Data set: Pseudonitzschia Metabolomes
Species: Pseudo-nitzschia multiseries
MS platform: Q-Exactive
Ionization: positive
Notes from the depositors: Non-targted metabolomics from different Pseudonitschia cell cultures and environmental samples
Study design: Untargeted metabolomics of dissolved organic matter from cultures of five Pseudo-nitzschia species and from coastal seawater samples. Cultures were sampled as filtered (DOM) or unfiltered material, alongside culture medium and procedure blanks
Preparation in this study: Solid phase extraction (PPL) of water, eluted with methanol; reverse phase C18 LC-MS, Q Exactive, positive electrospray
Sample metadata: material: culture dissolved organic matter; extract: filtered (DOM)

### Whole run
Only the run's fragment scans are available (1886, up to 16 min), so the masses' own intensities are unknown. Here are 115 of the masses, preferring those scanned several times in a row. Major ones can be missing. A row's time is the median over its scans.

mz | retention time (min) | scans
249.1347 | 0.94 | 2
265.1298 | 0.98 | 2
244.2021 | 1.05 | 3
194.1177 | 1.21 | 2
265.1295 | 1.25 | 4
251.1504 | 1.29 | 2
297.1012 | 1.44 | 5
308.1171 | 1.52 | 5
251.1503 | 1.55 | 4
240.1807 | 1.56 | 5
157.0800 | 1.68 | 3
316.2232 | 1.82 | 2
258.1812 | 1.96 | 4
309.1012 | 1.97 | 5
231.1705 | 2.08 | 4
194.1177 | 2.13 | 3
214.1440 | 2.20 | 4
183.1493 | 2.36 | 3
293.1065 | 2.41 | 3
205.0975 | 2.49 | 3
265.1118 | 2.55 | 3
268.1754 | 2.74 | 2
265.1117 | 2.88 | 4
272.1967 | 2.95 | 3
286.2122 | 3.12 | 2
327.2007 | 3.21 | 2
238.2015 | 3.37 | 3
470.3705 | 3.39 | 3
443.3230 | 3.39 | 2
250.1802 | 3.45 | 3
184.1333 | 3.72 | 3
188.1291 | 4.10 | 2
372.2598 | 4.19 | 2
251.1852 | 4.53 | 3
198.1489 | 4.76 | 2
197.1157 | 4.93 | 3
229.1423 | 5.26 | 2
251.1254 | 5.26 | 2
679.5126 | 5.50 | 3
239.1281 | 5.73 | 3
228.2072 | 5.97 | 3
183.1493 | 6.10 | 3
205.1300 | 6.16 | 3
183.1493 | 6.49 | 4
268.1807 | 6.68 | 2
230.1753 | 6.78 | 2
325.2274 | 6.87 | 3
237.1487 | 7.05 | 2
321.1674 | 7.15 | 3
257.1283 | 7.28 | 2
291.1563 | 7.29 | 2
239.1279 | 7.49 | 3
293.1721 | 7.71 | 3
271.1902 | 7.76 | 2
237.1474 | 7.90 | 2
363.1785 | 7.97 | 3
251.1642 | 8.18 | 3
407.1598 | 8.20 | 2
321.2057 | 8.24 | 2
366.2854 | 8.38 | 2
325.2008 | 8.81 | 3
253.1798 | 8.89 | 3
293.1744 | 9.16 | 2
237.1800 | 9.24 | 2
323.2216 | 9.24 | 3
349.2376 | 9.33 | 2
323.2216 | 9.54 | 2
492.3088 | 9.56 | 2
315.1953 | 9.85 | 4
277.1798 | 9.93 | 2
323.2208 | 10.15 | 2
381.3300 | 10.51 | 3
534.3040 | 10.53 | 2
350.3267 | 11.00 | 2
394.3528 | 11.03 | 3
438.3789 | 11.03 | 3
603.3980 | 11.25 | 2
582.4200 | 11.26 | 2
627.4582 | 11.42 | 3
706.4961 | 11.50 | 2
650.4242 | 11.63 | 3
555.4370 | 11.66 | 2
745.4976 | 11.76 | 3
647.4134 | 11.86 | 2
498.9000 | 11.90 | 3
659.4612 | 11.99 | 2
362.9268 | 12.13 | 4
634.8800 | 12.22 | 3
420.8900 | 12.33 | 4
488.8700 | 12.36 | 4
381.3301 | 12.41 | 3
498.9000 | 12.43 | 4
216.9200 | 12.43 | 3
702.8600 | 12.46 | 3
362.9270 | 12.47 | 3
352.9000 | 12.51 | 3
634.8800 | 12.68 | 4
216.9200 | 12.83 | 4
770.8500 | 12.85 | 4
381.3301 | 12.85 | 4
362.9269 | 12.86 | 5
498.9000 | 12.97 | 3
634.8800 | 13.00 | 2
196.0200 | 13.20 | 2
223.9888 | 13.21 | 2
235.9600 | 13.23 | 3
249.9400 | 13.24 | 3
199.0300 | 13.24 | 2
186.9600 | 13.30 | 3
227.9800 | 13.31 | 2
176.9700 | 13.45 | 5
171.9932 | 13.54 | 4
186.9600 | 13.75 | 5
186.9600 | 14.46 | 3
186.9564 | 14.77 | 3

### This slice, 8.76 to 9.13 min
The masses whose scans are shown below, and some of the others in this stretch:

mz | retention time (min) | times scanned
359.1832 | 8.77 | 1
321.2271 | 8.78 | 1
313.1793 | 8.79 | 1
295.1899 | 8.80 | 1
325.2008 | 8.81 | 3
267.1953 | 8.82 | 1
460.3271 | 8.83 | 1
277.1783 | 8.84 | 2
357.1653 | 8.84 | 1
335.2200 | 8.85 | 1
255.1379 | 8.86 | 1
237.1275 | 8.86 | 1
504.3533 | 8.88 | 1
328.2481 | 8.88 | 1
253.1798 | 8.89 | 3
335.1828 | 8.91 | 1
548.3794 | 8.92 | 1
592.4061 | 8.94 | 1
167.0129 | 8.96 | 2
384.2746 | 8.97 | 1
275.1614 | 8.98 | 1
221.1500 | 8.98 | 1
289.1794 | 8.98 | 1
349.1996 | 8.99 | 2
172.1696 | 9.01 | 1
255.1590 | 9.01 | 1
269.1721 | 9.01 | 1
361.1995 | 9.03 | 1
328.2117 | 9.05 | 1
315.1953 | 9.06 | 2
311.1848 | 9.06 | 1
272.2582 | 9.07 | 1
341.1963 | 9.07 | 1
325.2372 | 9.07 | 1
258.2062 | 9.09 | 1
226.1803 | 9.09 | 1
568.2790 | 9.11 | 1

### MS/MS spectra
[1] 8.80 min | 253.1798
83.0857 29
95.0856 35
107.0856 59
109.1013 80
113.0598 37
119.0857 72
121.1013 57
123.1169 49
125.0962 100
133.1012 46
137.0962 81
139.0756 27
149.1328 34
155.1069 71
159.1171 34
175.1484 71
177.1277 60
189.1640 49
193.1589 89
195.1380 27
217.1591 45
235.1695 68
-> Composition C15H25O3+; not identified further. (p = 1.00).
Peak formulas, by exact mass:
- 235.1695 C15H23O2+ loss of H2O
- 217.1591 C15H21O+ loss of 2 H2O
- 195.1380 C12H19O2+ loss of C3H6O
- 193.1589 C13H21O+ loss of C2H4O2
- 189.1640 C14H21+ loss of CH2O2 + H2O
- 177.1277 C12H17O+ loss of C3H8O2
- 175.1484 C13H19+ loss of C2H6O3
- 159.1171 C12H15+
- 155.1069 C9H15O2+ loss of C6H10O
- 149.1328 C11H17+ loss of C4H8O3
- 139.0756 C8H11O2+ loss of C7H14O
- 137.0962 C9H13O+ loss of C6H12O2
- 133.1012 C10H13+ loss of C5H12O3
- 125.0962 C8H13O+ loss of C7H12O2
- 123.1169 C9H15+ loss of C6H10O3
- 121.1013 C9H13+ loss of C6H12O3
- 119.0857 C9H11+ loss of C6H14O3
- 113.0598 C6H9O2+ loss of C9H16O
- 109.1013 C8H13+ loss of C7H12O3
- 107.0856 C8H11+ loss of C7H14O3
- 95.0856 C7H11+ loss of C8H14O3
- 83.0857 C6H11+ loss of C9H14O3

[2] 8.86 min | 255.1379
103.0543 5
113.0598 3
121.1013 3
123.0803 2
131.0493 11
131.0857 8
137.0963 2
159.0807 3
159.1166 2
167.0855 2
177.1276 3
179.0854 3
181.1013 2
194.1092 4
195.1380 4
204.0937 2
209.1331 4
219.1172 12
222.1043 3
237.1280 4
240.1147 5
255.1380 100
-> Composition C17H19O2+; not identified further. (p = 1.00).
Peak formulas, by exact mass:
- 255.1380 C17H19O2+ precursor
- 240.1147 C16H16O2+•
- 237.1280 C17H17O+ loss of H2O
- 222.1043 C16H14O+•
- 219.1172 C17H15+ loss of 2 H2O
- 209.1331 C16H17+ loss of CH2O2
- 204.0937 C16H12+•
- 194.1092 C15H14+•
- 181.1013 C14H13+ loss of C3H6O2
- 179.0854 C14H11+ loss of C3H8O2
- 167.0855 C13H11+ loss of C4H8O2
- 159.1166 C12H15+ loss of C5H4O2
- 159.0807 C11H11O+ loss of C6H8O
- 137.0963 C9H13O+ loss of C8H6O
- 131.0857 C10H11+ loss of C7H8O2
- 131.0493 C9H7O+ loss of C8H12O
- 123.0803 C8H11O+ loss of C9H8O
- 121.1013 C9H13+ loss of C8H6O2
- 113.0598 C6H9O2+ loss of C11H10
- 103.0543 C8H7+ loss of C9H12O2

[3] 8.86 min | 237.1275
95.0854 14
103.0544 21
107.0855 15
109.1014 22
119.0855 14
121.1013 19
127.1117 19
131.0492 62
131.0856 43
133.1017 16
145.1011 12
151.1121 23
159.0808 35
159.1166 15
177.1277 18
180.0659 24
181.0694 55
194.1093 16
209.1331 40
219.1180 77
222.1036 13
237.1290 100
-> Likely formula C17H16O ([M+H]+, ion C17H17O+). (p = 0.75).
Peak formulas, by exact mass:
- 237.1290 C17H17O+ precursor
- 222.1036 C16H14O+•
- 219.1180 C17H15+ loss of H2O
- 209.1331 C16H17+ loss of CO
- 194.1093 C15H14+•
- 159.0808 C11H11O+ loss of C6H6
- 145.1011 C11H13+ loss of C6H4O
- 133.1017 C10H13+ loss of C7H4O
- 131.0856 C10H11+ loss of C7H6O
- 131.0492 C9H7O+ loss of C8H10
- 121.1013 C9H13+ loss of C8H4O
- 119.0855 C9H11+ loss of C8H6O
- 107.0855 C8H11+ loss of C9H6O
- 103.0544 C8H7+ loss of C9H10O
- 95.0854 C7H11+ loss of C10H6O

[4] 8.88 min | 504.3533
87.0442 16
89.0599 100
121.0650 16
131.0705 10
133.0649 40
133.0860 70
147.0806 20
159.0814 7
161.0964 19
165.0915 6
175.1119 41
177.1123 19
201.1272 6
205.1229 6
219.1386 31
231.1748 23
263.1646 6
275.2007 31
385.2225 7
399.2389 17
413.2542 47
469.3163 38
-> Likely formula C26H46O8 ([M+NH4]+, ion C26H50NO8+). (p = 0.98).
Peak formulas, by exact mass:
- 469.3163 C26H45O7+ loss of H2O + NH3
- 275.2007 C18H27O2+
- 263.1646 C16H23O3+
- 231.1748 C16H23O+
- 219.1386 C14H19O2+
- 205.1229 C13H17O2+
- 201.1272 C14H17O+
- 177.1123 C8H17O4+
- 175.1119 C12H15O+
- 165.0915 C10H13O2+
- 161.0964 C11H13O+
- 159.0814 C11H11O+
- 147.0806 C10H11O+
- 133.0860 C6H13O3+
- 133.0649 C9H9O+
- 131.0705 C6H11O3+
- 121.0650 C8H9O+
- 89.0599 C4H9O2+
- 87.0442 C4H7O2+

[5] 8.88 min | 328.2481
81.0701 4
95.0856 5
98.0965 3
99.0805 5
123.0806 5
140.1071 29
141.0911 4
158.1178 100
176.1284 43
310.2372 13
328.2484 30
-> Likely CC(C)CC1NC(=O)CCCCCCCC(C)OC(=O)CC1O or a close isomer (C18H33NO4, [M+H]+). (p = 0.77).
Peak formulas, by exact mass:
- 328.2484 C18H34NO4+ precursor
- 310.2372 C18H32NO3+ loss of H2O
- 176.1284 C8H18NO3+ loss of C10H16O
- 158.1178 C8H16NO2+ loss of C10H18O2
- 141.0911 C8H13O2+ loss of C10H21NO2
- 140.1071 C8H14NO+ loss of C10H20O3
- 123.0806 C8H11O+
- 99.0805 C6H11O+
- 95.0856 C7H11+
Structure candidates for C18H33NO4 [M+H]+, most likely first:
- CC(C)CC1NC(=O)CCCCCCCC(C)OC(=O)CC1O 32%
- not listed 68%

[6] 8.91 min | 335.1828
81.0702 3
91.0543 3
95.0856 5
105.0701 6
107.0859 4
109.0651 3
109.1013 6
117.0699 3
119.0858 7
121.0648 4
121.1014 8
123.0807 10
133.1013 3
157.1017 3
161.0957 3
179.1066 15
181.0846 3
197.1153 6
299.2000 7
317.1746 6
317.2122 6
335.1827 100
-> Likely formula C17H28O5 ([M+Na]+, ion C17H28NaO5+). (p = 0.92).
Peak formulas, by exact mass:
- 335.1827 C17H28NaO5+ precursor
- 197.1153 C9H18NaO3+ loss of C8H10O2
- 181.0846 C8H14NaO3+ loss of C9H14O2
- 179.1066 C11H15O2+ loss of C6H13NaO3
- 161.0957 C11H13O+
- 157.1017 C12H13+
- 133.1013 C10H13+
- 123.0807 C8H11O+
- 121.1014 C9H13+
- 121.0648 C8H9O+
- 119.0858 C9H11+
- 117.0699 C9H9+
- 109.1013 C8H13+
- 109.0651 C7H9O+
- 107.0859 C8H11+
- 105.0701 C8H9+
- 95.0856 C7H11+
- 91.0543 C7H7+
- 81.0702 C6H9+

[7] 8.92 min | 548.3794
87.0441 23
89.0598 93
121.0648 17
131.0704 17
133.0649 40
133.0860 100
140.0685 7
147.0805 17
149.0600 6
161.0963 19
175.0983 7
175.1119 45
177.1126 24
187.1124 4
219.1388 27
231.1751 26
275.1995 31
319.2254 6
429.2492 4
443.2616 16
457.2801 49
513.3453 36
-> Likely formula C28H50O9 ([M+NH4]+, ion C28H54NO9+). (p = 0.99).
Peak formulas, by exact mass:
- 231.1751 C16H23O+
- 219.1388 C14H19O2+
- 177.1126 C8H17O4+
- 175.1119 C12H15O+
- 161.0963 C11H13O+
- 149.0600 C9H9O2+
- 147.0805 C10H11O+
- 133.0860 C6H13O3+
- 133.0649 C9H9O+
- 131.0704 C6H11O3+
- 121.0648 C8H9O+
- 89.0598 C4H9O2+
- 87.0441 C4H7O2+

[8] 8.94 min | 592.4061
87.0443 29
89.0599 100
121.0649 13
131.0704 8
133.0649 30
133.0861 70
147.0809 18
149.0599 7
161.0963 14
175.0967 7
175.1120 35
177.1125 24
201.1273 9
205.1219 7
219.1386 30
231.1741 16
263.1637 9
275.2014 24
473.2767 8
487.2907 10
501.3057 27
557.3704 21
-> Likely formula C30H54O10 ([M+NH4]+, ion C30H58NO10+). (p = 0.97).
Peak formulas, by exact mass:
- 557.3704 C30H53O9+ loss of H2O + NH3
- 275.2014 C18H27O2+
- 263.1637 C16H23O3+
- 231.1741 C16H23O+
- 219.1386 C14H19O2+
- 205.1219 C13H17O2+
- 201.1273 C14H17O+
- 177.1125 C8H17O4+
- 175.1120 C12H15O+
- 175.0967 C8H15O4+
- 161.0963 C11H13O+
- 149.0599 C9H9O2+
- 147.0809 C10H11O+
- 133.0861 C6H13O3+
- 133.0649 C9H9O+
- 131.0704 C6H11O3+
- 121.0649 C8H9O+
- 89.0599 C4H9O2+
- 87.0443 C4H7O2+

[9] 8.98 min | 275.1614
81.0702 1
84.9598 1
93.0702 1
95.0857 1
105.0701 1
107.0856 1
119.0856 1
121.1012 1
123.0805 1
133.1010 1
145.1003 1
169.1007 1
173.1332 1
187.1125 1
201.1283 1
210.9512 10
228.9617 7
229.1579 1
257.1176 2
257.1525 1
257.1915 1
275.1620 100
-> Best ion formula, uncertain: C15H24NaO3+. Another ion of the same compound would help confirm this.

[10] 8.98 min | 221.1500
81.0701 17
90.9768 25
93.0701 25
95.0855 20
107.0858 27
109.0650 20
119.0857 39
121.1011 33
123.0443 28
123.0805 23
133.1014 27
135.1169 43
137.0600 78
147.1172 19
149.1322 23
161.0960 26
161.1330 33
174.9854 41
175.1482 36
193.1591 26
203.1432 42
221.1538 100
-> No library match. Formula: undetermined. Small ions: 95.0855 C7H11+, 81.0701 C6H9+.

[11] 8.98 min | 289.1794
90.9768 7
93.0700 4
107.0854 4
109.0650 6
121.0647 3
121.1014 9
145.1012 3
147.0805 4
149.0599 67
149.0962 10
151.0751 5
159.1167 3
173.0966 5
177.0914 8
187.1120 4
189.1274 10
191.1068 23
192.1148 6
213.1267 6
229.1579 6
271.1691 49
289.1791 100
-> Composition C18H25O3+; not identified further. (p = 1.00).
Peak formulas, by exact mass:
- 289.1791 C18H25O3+ precursor
- 271.1691 C18H23O2+ loss of H2O
- 213.1267 C15H17O+ loss of C3H8O2
- 191.1068 C12H15O2+ loss of C6H10O
- 189.1274 C13H17O+ loss of C5H8O2
- 187.1120 C13H15O+ loss of C5H10O2
- 177.0914 C11H13O2+ loss of C7H12O
- 173.0966 C12H13O+ loss of C6H12O2
- 159.1167 C12H15+ loss of C6H10O3
- 151.0751 C9H11O2+ loss of C9H14O
- 149.0962 C10H13O+ loss of C8H12O2
- 149.0599 C9H9O2+ loss of C9H16O
- 147.0805 C10H11O+ loss of C8H14O2
- 145.1012 C11H13+ loss of C7H12O3
- 121.1014 C9H13+ loss of C9H12O3
- 121.0647 C8H9O+ loss of C10H16O2
- 109.0650 C7H9O+ loss of C11H16O2
- 107.0854 C8H11+ loss of C10H14O3
- 93.0700 C7H9+ loss of C11H16O3

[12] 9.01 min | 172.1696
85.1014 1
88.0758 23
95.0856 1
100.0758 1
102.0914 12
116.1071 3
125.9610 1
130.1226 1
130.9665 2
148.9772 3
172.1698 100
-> Likely formula C10H21NO ([M+H]+, ion C10H22NO+). (p = 0.99).
Peak formulas, by exact mass:
- 172.1698 C10H22NO+ precursor
- 116.1071 C6H14NO+ loss of C4H8
- 102.0914 C5H12NO+ loss of C5H10
- 100.0758 C5H10NO+ loss of C5H12
- 88.0758 C4H10NO+ loss of C6H12
- 85.1014 C6H13+ loss of C4H9NO
Structure candidates for C10H21NO [M+H]+, most likely first:
- Decanamide, CCCCCCCCCC(N)=O 12%
- N,N-Dimethyloctanamide, CCCCCCCC(=O)N(C)C 7%
- not listed 81%

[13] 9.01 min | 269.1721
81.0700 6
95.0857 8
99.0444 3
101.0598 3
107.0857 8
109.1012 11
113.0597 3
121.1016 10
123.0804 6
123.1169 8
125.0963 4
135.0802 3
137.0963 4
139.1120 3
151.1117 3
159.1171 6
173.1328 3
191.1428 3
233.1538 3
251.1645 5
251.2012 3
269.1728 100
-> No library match. Formula candidates: C13H26NaO4+ 0.16. Small ions: 101.0598 C5H9O2+.

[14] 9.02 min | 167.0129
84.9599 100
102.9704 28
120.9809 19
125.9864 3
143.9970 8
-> Reads as inorganic or metal-containing ion. (p = 0.80)

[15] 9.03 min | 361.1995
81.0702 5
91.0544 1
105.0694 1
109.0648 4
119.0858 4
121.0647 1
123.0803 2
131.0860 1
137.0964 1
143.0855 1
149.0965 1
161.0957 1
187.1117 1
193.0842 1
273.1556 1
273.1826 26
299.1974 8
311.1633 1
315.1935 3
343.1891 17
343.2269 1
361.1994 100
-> Best ion formula, uncertain: C21H29O5+. A better scan would help confirm this.

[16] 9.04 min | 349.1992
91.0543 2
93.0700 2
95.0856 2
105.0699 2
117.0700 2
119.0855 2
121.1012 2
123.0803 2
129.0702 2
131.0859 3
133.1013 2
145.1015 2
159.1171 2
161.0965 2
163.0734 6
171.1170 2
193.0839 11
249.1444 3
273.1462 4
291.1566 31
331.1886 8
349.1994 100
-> Best ion formula, uncertain: C18H30NaO5+. (p = 0.65).
Peak formulas, by exact mass:
- 349.1994 C18H30NaO5+ precursor
- 331.1886 C18H28NaO4+ loss of H2O
- 291.1566 C15H24NaO4+ loss of C3H6O
- 273.1462 C15H22NaO3+ loss of C3H8O2
- 193.0839 C9H14NaO3+ loss of C9H16O2
- 171.1170 C13H15+
- 163.0734 C8H12NaO2+ loss of C10H18O3
- 161.0965 C11H13O+
- 159.1171 C12H15+
- 145.1015 C11H13+
- 133.1013 C10H13+
- 131.0859 C10H11+
- 129.0702 C10H9+
- 123.0803 C8H11O+
- 121.1012 C9H13+
- 119.0855 C9H11+
- 117.0700 C9H9+
- 105.0699 C8H9+
- 95.0856 C7H11+
- 93.0700 C7H9+
- 91.0543 C7H7+

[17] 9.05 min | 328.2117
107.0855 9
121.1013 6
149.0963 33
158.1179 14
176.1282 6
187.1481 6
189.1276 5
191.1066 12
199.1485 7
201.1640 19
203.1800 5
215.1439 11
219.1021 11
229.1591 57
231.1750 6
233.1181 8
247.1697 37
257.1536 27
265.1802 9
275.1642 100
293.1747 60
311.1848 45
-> Composition C17H30NO5+; not identified further. (p = 1.00).
Peak formulas, by exact mass:
- 311.1848 C17H27O5+ loss of NH3
- 293.1747 C17H25O4+ loss of H2O + NH3
- 275.1642 C17H23O3+ loss of 2 H2O + NH3
- 265.1802 C16H25O3+ loss of CH5NO2
- 257.1536 C17H21O2+
- 247.1697 C16H23O2+
- 233.1181 C14H17O3+
- 231.1750 C16H23O+
- 229.1591 C16H21O+
- 215.1439 C15H19O+
- 203.1800 C15H23+ loss of C2H7NO5
- 201.1640 C15H21+
- 199.1485 C15H19+
- 187.1481 C14H19+
- 176.1282 C8H18NO3+ loss of C9H12O2
- 158.1179 C8H16NO2+ loss of C9H14O3
- 149.0963 C10H13O+ loss of C7H17NO4
- 121.1013 C9H13+
- 107.0855 C8H11+

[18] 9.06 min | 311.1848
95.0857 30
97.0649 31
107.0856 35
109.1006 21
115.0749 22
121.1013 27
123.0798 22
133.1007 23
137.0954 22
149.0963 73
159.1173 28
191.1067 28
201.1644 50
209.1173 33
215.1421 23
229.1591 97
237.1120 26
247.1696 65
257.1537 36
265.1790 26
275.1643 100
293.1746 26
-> Composition C17H27O5+; not identified further. (p = 1.00).
Peak formulas, by exact mass:
- 293.1746 C17H25O4+ loss of H2O
- 275.1643 C17H23O3+ loss of 2 H2O
- 257.1537 C17H21O2+ loss of 3 H2O
- 247.1696 C16H23O2+ loss of CH2O2 + H2O
- 237.1120 C13H17O4+ loss of C4H10O
- 229.1591 C16H21O+
- 209.1173 C12H17O3+ loss of C5H10O2
- 201.1644 C15H21+ loss of C2H6O5
- 191.1067 C12H15O2+ loss of C5H12O3
- 159.1173 C12H15+ loss of C5H12O5
- 149.0963 C10H13O+ loss of C7H14O4
- 137.0954 C9H13O+ loss of C8H14O4
- 133.1007 C10H13+ loss of C7H14O5
- 123.0798 C8H11O+ loss of C9H16O4
- 121.1013 C9H13+ loss of C8H14O5
- 115.0749 C6H11O2+ loss of C11H16O3
- 109.1006 C8H13+
- 107.0856 C8H11+
- 97.0649 C6H9O+
- 95.0857 C7H11+

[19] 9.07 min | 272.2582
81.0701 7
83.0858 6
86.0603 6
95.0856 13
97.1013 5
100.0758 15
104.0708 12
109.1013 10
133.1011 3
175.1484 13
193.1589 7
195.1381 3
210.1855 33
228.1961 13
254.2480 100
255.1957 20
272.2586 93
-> Composition C16H34NO2+; not identified further. (p = 1.00).
Peak formulas, by exact mass:
- 272.2586 C16H34NO2+ precursor
- 254.2480 C16H32NO+ loss of H2O
- 228.1961 C13H26NO2+ loss of C3H8
- 210.1855 C13H24NO+
- 109.1013 C8H13+
- 104.0708 C4H10NO2+ loss of C12H24
- 100.0758 C5H10NO+ loss of C11H24O
- 97.1013 C7H13+ loss of C9H21NO2
- 95.0856 C7H11+
- 86.0603 C4H8NO+ loss of C12H26O
- 83.0858 C6H11+ loss of C10H23NO2
- 81.0701 C6H9+

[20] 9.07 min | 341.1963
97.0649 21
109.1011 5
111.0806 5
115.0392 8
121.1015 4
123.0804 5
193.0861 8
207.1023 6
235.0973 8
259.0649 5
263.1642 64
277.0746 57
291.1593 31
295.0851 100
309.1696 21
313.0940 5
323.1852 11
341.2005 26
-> Best ion formula, uncertain: C18H29O6+.

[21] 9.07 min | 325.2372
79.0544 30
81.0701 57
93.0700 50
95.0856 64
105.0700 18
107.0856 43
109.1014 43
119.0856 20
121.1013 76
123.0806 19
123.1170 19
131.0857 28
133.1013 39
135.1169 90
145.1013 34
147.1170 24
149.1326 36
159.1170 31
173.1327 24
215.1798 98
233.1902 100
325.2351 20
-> Composition C19H33O4+; not identified further. (p = 1.00).
Peak formulas, by exact mass:
- 325.2351 C19H33O4+ precursor
- 233.1902 C16H25O+ loss of C3H8O3
- 215.1798 C16H23+
- 173.1327 C13H17+
- 159.1170 C12H15+
- 149.1326 C11H17+ loss of C8H16O4
- 147.1170 C11H15+ loss of C8H18O4
- 145.1013 C11H13+
- 135.1169 C10H15+ loss of C9H18O4
- 133.1013 C10H13+ loss of C9H20O4
- 131.0857 C10H11+
- 123.1170 C9H15+
- 123.0806 C8H11O+
- 121.1013 C9H13+
- 119.0856 C9H11+
- 109.1014 C8H13+
- 107.0856 C8H11+
- 105.0700 C8H9+
- 95.0856 C7H11+
- 93.0700 C7H9+
- 81.0701 C6H9+
- 79.0544 C6H7+

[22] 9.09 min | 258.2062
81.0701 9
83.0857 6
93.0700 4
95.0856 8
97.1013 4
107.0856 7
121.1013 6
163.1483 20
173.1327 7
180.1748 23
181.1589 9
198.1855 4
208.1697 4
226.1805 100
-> Composition C14H28NO3+; not identified further. (p = 1.00).
Peak formulas, by exact mass:
- 226.1805 C13H24NO2+ loss of CH4O
- 208.1697 C13H22NO+
- 181.1589 C12H21O+ loss of C2H7NO2
- 180.1748 C12H22N+ loss of C2H6O3
- 173.1327 C13H17+
- 163.1483 C12H19+
- 121.1013 C9H13+
- 107.0856 C8H11+
- 97.1013 C7H13+ loss of C7H15NO3
- 95.0856 C7H11+ loss of C7H17NO3
- 83.0857 C6H11+ loss of C8H17NO3
- 81.0701 C6H9+ loss of C8H19NO3

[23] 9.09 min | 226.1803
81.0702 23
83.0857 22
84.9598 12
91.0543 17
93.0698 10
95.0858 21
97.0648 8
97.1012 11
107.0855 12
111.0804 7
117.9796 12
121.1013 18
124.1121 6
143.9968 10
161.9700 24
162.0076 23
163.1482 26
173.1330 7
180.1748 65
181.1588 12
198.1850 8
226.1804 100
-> Composition C13H24NO2+; not identified further. (p = 1.00).
Peak formulas, by exact mass:
- 226.1804 C13H24NO2+ precursor
- 198.1850 C12H24NO+ loss of CO
- 181.1588 C12H21O+ loss of CH3NO
- 180.1748 C12H22N+ loss of CH2O2
- 173.1330 C13H17+ loss of 2 H2O + NH3
- 163.1482 C12H19+ loss of CH5NO2
- 124.1121 C8H14N+ loss of C5H10O2
- 121.1013 C9H13+ loss of C4H11NO2
- 111.0804 C7H11O+ loss of C6H13NO
- 107.0855 C8H11+ loss of C5H13NO2
- 97.1012 C7H13+ loss of C6H11NO2
- 97.0648 C6H9O+ loss of C7H15NO
- 95.0858 C7H11+ loss of C6H13NO2
- 93.0698 C7H9+ loss of C6H15NO2
- 91.0543 C7H7+
- 83.0857 C6H11+ loss of C7H13NO2
- 81.0702 C6H9+ loss of C7H15NO2
Structure candidates, most likely first:
- 13-amino-13-oxotridecanoic acid, NC(=O)CCCCCCCCCCCC(=O)O as [M+H-H2O]+ (in silico) 9%
- azacyclotetradecane-2,14-dione, O=C1CCCCCCCCCCCC(=O)N1 as [M+H]+ 5%
- not listed 86%

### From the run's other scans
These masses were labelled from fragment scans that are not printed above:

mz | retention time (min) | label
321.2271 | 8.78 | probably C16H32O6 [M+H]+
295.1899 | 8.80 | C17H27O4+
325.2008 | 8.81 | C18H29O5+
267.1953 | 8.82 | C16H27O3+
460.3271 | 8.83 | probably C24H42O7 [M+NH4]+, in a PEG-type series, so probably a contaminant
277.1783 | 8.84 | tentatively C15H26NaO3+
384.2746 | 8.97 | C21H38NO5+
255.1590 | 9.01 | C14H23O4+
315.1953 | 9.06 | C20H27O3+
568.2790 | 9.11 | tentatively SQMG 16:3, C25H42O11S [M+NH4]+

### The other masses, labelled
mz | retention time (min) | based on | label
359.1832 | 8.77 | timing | probably [M+K]+ of the molecule that gives 321.2271 (C16H32O6)
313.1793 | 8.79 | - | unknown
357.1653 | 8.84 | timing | probably [M+2Na-H]+ of the molecule that gives 335.1828 (C17H28O5)
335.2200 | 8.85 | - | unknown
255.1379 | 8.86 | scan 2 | C17H19O2+
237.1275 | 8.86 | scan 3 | probably C17H16O [M+H]+
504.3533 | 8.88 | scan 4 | probably C26H46O8 [M+NH4]+, in a PEG-type series, so probably a contaminant
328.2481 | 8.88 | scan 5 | likely CC(C)CC1NC(=O)CCCCCCCC(C)OC(=O)CC1O or an isomer, C18H33NO4 [M+H]+
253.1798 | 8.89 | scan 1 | C15H25O3+
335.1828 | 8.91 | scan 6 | probably C17H28O5 [M+Na]+
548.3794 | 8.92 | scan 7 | probably C28H50O9 [M+NH4]+, in a PEG-type series, so probably a contaminant
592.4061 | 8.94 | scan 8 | probably C30H54O10 [M+NH4]+, in a PEG-type series, so probably a contaminant
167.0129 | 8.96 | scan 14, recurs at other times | probably an inorganic or metal-containing ion (perhaps background, or a peak's tail)
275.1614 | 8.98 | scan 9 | tentatively C15H24NaO3+
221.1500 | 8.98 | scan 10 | unknown
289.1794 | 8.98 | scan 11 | C18H25O3+
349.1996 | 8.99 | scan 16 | tentatively C18H30NaO5+
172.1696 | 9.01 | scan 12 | probably C10H21NO [M+H]+
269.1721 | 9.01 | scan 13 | unknown
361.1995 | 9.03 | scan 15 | tentatively C21H29O5+
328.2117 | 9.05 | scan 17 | C17H30NO5+
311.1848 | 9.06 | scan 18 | C17H27O5+
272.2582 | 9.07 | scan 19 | C16H34NO2+
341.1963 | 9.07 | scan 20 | tentatively C18H29O6+
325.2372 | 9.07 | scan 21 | C19H33O4+
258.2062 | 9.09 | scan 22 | C14H28NO3+
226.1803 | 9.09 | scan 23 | C13H24NO2+

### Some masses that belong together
- At 8.78 min, 2 masses probably come from one molecule, C16H32O6: 321.2271 [M+H]+ and 359.1832 [M+K]+.
- At 8.91 min, 2 masses probably come from one molecule, C17H28O5: 335.1828 [M+Na]+ and 357.1653 [M+2Na-H]+.